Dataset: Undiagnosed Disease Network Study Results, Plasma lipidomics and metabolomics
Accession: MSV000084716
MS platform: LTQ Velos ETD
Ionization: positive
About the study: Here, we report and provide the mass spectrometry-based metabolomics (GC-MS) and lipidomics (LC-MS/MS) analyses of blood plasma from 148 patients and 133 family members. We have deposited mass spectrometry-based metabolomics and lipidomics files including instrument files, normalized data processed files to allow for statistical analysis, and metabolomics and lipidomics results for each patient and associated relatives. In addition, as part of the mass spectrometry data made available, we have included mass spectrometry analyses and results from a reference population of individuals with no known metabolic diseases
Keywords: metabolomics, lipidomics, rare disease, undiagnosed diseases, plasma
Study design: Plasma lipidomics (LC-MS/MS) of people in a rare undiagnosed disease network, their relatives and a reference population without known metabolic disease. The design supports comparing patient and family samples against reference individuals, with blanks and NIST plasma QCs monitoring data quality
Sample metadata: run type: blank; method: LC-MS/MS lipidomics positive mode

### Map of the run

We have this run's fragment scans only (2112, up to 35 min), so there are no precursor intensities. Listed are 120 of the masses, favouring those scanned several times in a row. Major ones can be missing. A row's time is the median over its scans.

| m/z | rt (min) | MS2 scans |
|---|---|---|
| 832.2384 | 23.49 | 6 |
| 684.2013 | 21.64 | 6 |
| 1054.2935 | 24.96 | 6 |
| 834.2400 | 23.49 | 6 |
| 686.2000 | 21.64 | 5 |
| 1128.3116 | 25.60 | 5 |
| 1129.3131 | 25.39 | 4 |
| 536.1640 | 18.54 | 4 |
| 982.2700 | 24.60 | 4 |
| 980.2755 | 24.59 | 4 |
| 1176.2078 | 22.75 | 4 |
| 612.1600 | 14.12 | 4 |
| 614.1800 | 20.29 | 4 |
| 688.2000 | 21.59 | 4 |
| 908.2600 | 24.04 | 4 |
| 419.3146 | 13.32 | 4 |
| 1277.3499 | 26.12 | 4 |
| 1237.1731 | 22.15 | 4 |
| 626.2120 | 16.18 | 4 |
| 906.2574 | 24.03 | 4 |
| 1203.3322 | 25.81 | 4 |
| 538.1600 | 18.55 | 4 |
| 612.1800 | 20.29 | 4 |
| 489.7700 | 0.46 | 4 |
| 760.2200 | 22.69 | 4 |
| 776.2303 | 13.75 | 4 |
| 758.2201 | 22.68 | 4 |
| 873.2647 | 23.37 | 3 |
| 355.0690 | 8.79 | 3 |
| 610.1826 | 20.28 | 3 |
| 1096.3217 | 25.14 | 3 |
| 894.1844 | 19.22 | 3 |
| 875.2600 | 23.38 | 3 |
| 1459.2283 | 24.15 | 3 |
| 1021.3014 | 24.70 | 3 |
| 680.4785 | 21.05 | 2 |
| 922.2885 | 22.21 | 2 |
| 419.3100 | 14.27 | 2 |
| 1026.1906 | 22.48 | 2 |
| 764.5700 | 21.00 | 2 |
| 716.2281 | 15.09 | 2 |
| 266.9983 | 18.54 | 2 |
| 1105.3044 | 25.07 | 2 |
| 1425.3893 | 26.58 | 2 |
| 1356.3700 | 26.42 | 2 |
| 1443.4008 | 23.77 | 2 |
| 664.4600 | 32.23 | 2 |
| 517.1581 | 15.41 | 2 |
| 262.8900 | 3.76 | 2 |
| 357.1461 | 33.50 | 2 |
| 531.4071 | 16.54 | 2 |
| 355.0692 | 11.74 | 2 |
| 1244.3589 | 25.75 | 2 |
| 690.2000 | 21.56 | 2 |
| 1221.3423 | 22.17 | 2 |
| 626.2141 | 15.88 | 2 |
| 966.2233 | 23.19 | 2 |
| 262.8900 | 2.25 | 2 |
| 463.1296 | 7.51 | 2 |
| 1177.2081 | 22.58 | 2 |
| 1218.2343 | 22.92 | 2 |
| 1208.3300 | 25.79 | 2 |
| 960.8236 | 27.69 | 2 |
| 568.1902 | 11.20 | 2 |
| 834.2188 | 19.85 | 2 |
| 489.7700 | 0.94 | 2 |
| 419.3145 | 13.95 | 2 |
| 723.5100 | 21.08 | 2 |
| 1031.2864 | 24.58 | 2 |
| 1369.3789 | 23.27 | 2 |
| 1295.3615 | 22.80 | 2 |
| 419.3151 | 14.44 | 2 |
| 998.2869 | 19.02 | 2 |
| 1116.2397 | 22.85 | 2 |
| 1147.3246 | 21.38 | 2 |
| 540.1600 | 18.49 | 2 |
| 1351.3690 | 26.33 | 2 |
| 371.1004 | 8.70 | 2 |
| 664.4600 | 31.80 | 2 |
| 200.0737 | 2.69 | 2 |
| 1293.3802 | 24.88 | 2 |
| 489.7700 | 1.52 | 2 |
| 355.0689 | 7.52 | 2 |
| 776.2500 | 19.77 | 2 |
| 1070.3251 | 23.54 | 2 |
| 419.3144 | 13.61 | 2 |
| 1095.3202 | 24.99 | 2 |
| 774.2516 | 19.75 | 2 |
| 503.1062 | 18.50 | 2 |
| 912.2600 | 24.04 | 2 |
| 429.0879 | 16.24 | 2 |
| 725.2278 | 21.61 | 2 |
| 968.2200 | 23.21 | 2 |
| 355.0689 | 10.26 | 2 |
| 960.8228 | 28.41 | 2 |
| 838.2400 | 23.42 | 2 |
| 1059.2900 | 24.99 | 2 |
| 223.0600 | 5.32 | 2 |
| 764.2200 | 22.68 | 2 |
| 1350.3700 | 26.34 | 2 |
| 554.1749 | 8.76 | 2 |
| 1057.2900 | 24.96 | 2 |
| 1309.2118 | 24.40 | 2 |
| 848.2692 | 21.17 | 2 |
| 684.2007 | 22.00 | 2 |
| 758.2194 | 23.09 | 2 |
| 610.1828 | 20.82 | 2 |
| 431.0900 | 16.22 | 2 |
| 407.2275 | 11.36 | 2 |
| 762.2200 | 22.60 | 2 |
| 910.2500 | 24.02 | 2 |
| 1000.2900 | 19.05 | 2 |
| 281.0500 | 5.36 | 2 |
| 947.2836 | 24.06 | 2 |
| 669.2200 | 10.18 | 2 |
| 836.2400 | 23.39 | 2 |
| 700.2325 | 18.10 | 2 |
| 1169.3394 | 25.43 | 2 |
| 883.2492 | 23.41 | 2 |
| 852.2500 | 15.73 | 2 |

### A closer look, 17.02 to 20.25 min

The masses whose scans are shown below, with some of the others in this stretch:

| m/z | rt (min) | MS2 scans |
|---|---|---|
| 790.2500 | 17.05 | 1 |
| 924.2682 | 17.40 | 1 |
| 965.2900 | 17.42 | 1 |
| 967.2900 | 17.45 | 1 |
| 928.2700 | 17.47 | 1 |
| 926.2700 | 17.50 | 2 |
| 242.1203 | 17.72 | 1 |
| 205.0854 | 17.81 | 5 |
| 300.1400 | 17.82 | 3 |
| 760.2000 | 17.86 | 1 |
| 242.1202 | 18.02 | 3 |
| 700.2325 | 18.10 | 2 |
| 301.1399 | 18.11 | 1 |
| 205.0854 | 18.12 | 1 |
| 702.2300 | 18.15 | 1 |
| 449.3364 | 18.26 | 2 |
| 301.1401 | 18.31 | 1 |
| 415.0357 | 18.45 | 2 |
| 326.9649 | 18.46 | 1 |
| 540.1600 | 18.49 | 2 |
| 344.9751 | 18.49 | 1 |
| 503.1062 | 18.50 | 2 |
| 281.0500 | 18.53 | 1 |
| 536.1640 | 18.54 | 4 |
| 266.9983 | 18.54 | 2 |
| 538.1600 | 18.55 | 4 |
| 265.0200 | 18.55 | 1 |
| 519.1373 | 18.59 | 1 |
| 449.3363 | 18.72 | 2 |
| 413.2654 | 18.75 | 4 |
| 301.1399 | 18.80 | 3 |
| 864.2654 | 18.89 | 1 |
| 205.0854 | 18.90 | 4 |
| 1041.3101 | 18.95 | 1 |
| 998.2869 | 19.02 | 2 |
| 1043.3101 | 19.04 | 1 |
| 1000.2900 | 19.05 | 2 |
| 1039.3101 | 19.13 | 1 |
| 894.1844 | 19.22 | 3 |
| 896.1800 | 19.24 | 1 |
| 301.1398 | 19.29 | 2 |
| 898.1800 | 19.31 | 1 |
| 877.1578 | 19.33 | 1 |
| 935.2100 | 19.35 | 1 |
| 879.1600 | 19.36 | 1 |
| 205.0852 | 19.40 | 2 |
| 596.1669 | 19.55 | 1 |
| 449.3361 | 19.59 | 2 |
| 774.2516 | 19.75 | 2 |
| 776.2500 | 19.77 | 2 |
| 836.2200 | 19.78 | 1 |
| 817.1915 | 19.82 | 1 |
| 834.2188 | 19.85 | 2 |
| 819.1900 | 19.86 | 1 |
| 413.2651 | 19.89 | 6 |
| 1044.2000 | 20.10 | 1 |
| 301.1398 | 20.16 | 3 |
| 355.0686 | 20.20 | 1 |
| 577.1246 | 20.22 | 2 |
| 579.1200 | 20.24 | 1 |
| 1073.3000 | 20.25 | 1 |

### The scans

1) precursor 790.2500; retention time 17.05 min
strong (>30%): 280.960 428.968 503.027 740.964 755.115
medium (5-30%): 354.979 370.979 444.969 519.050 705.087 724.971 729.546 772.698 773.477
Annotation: Likely siloxane background ion. A better scan would help confirm this. (p = 0.91)

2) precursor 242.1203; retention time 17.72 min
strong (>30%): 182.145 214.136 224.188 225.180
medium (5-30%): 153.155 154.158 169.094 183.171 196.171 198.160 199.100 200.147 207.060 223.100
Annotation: Tentative composition C12H20NO2S+. A better scan would help confirm this. Much of the strong signal is not assigned to this ion.

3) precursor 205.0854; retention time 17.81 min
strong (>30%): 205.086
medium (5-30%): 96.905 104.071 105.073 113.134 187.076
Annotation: Likely formula C12H12O3 ([M+H]+, ion C12H13O3+).

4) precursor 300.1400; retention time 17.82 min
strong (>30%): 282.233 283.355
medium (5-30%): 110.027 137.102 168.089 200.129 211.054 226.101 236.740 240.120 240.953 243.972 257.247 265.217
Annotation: Neutral losses: C2H4O2 to 240.120. No formula scored well. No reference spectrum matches.

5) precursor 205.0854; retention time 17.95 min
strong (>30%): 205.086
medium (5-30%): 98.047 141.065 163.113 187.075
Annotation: Tentative composition C12H13O3+.

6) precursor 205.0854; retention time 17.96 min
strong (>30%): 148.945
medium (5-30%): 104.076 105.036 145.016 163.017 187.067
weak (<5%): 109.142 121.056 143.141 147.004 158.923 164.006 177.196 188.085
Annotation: Tentative composition C12H13O3+. A better scan would help confirm this. Much of the strong signal is not assigned to this ion.

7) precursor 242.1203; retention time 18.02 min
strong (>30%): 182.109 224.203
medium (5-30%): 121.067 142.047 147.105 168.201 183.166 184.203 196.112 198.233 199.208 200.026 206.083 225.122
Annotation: Tentative composition C12H20NO2S+. A better scan would help confirm this. Much of the strong signal is not assigned to this ion.

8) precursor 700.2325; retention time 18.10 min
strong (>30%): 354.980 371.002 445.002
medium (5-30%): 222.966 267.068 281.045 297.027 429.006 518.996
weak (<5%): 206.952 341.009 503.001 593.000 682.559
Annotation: Likely siloxane background ion. A better scan would help confirm this. (p = 0.93)

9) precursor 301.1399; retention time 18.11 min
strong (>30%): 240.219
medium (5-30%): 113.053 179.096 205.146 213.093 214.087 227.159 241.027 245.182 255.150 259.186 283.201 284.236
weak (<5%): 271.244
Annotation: The ion is C16H22NaO4+. This ion alone may not settle the call.

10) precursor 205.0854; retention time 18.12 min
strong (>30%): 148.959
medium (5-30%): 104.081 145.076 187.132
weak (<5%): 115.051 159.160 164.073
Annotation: Tentative composition C12H13O3+. A better scan would help confirm this. Much of the strong signal is not assigned to this ion.

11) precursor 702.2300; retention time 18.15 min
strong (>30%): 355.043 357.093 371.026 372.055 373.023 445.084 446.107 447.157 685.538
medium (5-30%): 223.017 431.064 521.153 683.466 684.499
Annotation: Likely siloxane background ion. A better scan would help confirm this. (p = 0.93)

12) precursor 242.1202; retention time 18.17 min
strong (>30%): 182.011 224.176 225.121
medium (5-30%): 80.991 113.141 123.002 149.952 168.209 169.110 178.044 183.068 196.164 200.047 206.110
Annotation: Tentative composition C12H20NO2S+. A better scan would help confirm this. Much of the strong signal is not assigned to this ion.

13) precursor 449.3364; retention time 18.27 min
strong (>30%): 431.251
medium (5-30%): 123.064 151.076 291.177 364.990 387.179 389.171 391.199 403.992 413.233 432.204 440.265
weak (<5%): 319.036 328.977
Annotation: Tentative composition C26H45N2O4+. A better scan would help confirm this. Much of the strong signal is not assigned to this ion.

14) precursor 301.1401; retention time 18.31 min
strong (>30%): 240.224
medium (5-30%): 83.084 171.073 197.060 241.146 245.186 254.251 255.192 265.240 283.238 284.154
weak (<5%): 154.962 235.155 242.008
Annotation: The ion is C16H22NaO4+. This ion alone may not settle the call.

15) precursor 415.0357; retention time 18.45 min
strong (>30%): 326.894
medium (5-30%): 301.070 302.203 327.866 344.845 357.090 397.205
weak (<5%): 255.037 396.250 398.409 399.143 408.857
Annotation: Likely inorganic or metal-containing ion. A better scan would help confirm this. (p = 0.78)

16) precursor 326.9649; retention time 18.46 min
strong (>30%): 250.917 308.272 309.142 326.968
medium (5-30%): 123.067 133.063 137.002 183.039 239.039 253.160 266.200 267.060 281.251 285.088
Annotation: No formula scored well. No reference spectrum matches.

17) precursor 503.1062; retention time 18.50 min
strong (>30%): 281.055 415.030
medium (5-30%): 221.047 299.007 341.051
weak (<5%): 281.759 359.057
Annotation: Likely inorganic or metal-containing ion. A better scan would help confirm this. (p = 0.74)

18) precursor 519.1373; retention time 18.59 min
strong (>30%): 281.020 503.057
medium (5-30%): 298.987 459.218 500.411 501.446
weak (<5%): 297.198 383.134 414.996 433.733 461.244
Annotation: Likely siloxane background ion. A better scan would help confirm this. (p = 0.93)

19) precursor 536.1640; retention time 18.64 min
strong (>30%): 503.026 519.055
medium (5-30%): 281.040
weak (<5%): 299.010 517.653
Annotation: Likely siloxane background ion. A better scan would help confirm this. (p = 0.93)

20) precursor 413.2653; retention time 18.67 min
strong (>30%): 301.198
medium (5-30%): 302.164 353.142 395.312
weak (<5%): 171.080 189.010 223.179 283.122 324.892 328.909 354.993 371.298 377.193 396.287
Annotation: Tentative composition C24H38NaO4+. This ion alone may not settle the call.

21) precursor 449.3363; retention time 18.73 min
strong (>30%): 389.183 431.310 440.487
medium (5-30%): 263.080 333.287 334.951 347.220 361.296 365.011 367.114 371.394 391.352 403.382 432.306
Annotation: Tentative composition C26H45N2O4+. Much of the strong signal is not assigned to this ion.

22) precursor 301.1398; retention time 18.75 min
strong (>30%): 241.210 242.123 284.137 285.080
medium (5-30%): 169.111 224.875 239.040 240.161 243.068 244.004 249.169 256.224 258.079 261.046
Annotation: No formula scored well. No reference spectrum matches.

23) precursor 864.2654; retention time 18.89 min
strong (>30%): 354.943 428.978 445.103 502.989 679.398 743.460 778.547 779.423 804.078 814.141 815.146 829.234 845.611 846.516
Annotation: Likely siloxane background ion. A better scan would help confirm this. (p = 0.93)

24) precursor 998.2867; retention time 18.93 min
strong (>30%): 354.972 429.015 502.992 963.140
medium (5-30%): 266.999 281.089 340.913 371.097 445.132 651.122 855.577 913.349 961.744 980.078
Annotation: Likely siloxane background ion. A better scan would help confirm this. (p = 0.92)

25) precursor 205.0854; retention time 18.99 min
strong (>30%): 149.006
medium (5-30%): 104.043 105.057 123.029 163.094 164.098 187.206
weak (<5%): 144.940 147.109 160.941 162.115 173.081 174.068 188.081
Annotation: Tentative composition C12H13O3+. A better scan would help confirm this. Much of the strong signal is not assigned to this ion.

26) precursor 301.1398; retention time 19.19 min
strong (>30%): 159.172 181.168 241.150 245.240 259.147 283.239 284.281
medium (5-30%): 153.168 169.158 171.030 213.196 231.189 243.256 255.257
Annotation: The ion is C16H22NaO4+. This ion alone may not settle the call.

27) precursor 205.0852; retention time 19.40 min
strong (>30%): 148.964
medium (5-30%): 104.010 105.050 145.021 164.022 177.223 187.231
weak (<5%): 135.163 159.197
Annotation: Tentative composition C12H13O3+. A better scan would help confirm this. Much of the strong signal is not assigned to this ion.

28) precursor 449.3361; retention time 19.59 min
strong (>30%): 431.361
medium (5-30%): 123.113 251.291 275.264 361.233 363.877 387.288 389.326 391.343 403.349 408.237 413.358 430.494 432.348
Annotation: Tentative composition C26H45N2O4+. A better scan would help confirm this. Much of the strong signal is not assigned to this ion.

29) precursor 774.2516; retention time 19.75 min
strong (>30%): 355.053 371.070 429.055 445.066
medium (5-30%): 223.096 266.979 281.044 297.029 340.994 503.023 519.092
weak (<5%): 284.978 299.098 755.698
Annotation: Likely siloxane background ion. A better scan would help confirm this. (p = 0.93)

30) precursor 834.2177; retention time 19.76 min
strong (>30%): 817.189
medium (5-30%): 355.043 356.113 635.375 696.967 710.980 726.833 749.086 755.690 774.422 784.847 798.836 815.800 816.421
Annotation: Likely siloxane background ion. A better scan would help confirm this. (p = 0.93)

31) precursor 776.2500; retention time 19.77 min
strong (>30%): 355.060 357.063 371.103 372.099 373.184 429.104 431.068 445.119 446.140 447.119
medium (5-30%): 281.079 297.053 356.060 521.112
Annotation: Likely siloxane background ion. A better scan would help confirm this. (p = 0.93)

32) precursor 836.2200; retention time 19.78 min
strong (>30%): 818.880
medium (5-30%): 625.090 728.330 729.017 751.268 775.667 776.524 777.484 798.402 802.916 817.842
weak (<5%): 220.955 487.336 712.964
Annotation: Likely siloxane background ion. A better scan would help confirm this. (p = 0.90)

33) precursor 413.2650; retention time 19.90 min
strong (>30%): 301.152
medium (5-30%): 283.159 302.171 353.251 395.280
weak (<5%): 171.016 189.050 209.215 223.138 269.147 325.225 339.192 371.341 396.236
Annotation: Tentative composition C24H38NaO4+. A better scan would help confirm this.

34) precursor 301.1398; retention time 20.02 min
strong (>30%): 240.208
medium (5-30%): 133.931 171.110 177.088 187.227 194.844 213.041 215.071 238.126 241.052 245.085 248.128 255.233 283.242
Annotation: The ion is C16H22NaO4+. This ion alone may not settle the call.

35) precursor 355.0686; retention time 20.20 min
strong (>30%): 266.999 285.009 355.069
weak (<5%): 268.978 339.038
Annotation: Likely siloxane background ion. (p = 0.95)

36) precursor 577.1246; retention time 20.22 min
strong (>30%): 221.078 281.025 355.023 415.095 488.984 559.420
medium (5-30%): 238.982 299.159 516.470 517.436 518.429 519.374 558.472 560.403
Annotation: Likely siloxane background ion. A better scan would help confirm this. (p = 0.93)

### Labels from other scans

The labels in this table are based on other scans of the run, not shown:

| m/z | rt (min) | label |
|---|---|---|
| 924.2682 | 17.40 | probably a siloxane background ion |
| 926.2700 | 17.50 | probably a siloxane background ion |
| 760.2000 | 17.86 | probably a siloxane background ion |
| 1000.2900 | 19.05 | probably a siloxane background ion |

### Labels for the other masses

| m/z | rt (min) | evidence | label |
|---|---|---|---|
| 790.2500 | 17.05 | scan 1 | probably a siloxane background ion |
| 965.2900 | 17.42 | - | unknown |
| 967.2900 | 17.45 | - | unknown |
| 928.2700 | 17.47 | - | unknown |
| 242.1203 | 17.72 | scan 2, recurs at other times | tentatively C12H20NO2S+ (the spectrum may be mixed) (perhaps background, or a peak's tail) |
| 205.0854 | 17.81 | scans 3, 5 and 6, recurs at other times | probably C12H12O3 [M+H]+ (perhaps background, or a peak's tail) |
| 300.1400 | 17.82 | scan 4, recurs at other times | unknown (perhaps background, or a peak's tail) |
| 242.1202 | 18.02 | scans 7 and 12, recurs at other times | tentatively C12H20NO2S+ (the spectrum may be mixed) (perhaps background, or a peak's tail) |
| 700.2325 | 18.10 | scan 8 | probably a siloxane background ion |
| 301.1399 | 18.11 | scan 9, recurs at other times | probably C16H22NaO4+ (perhaps background, or a peak's tail) |
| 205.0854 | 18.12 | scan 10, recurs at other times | tentatively C12H13O3+ (the spectrum may be mixed) (perhaps background, or a peak's tail) |
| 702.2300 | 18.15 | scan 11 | probably a siloxane background ion |
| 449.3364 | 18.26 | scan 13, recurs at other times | tentatively C26H45N2O4+ (the spectrum may be mixed) (perhaps background, or a peak's tail) |
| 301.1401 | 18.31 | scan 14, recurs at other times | probably C16H22NaO4+ (perhaps background, or a peak's tail) |
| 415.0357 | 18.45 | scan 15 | probably an inorganic or metal-containing ion |
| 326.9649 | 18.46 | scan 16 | unknown |
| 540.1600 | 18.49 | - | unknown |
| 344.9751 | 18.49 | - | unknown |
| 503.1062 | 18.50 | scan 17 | probably an inorganic or metal-containing ion |
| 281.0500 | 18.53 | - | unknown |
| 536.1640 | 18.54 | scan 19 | probably a siloxane background ion |
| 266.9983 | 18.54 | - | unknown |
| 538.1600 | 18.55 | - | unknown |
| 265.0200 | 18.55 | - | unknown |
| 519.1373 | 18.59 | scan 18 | probably a siloxane background ion |
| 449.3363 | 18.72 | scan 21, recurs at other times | tentatively C26H45N2O4+ (the spectrum may be mixed) (perhaps background, or a peak's tail) |
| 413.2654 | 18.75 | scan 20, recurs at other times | tentatively C24H38NaO4+ (perhaps background, or a peak's tail) |
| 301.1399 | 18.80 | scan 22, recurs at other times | unknown (perhaps background, or a peak's tail) |
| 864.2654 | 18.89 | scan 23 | probably a siloxane background ion |
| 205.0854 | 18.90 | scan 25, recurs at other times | tentatively C12H13O3+ (the spectrum may be mixed) (perhaps background, or a peak's tail) |
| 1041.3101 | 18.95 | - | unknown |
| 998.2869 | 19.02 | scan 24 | probably a siloxane background ion |
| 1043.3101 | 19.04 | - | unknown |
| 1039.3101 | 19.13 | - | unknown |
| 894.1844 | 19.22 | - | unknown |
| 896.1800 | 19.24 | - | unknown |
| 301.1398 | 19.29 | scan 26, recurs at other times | probably C16H22NaO4+ (perhaps background, or a peak's tail) |
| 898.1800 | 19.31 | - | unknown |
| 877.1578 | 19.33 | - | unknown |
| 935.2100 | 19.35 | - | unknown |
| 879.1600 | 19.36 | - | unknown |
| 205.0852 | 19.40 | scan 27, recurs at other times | tentatively C12H13O3+ (the spectrum may be mixed) (perhaps background, or a peak's tail) |
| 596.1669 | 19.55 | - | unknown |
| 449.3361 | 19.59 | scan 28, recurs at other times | tentatively C26H45N2O4+ (the spectrum may be mixed) (perhaps background, or a peak's tail) |
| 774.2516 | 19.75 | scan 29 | probably a siloxane background ion |
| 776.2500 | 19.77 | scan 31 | probably a siloxane background ion |
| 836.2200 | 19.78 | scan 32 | probably a siloxane background ion |
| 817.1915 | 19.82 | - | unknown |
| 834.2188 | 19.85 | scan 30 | probably a siloxane background ion |
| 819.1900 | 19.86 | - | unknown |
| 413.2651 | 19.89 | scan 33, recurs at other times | tentatively C24H38NaO4+ (perhaps background, or a peak's tail) |
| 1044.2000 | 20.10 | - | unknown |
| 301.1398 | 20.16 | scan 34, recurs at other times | probably C16H22NaO4+ (perhaps background, or a peak's tail) |
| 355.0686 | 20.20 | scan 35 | probably a siloxane background ion |
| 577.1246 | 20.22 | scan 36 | probably a siloxane background ion |
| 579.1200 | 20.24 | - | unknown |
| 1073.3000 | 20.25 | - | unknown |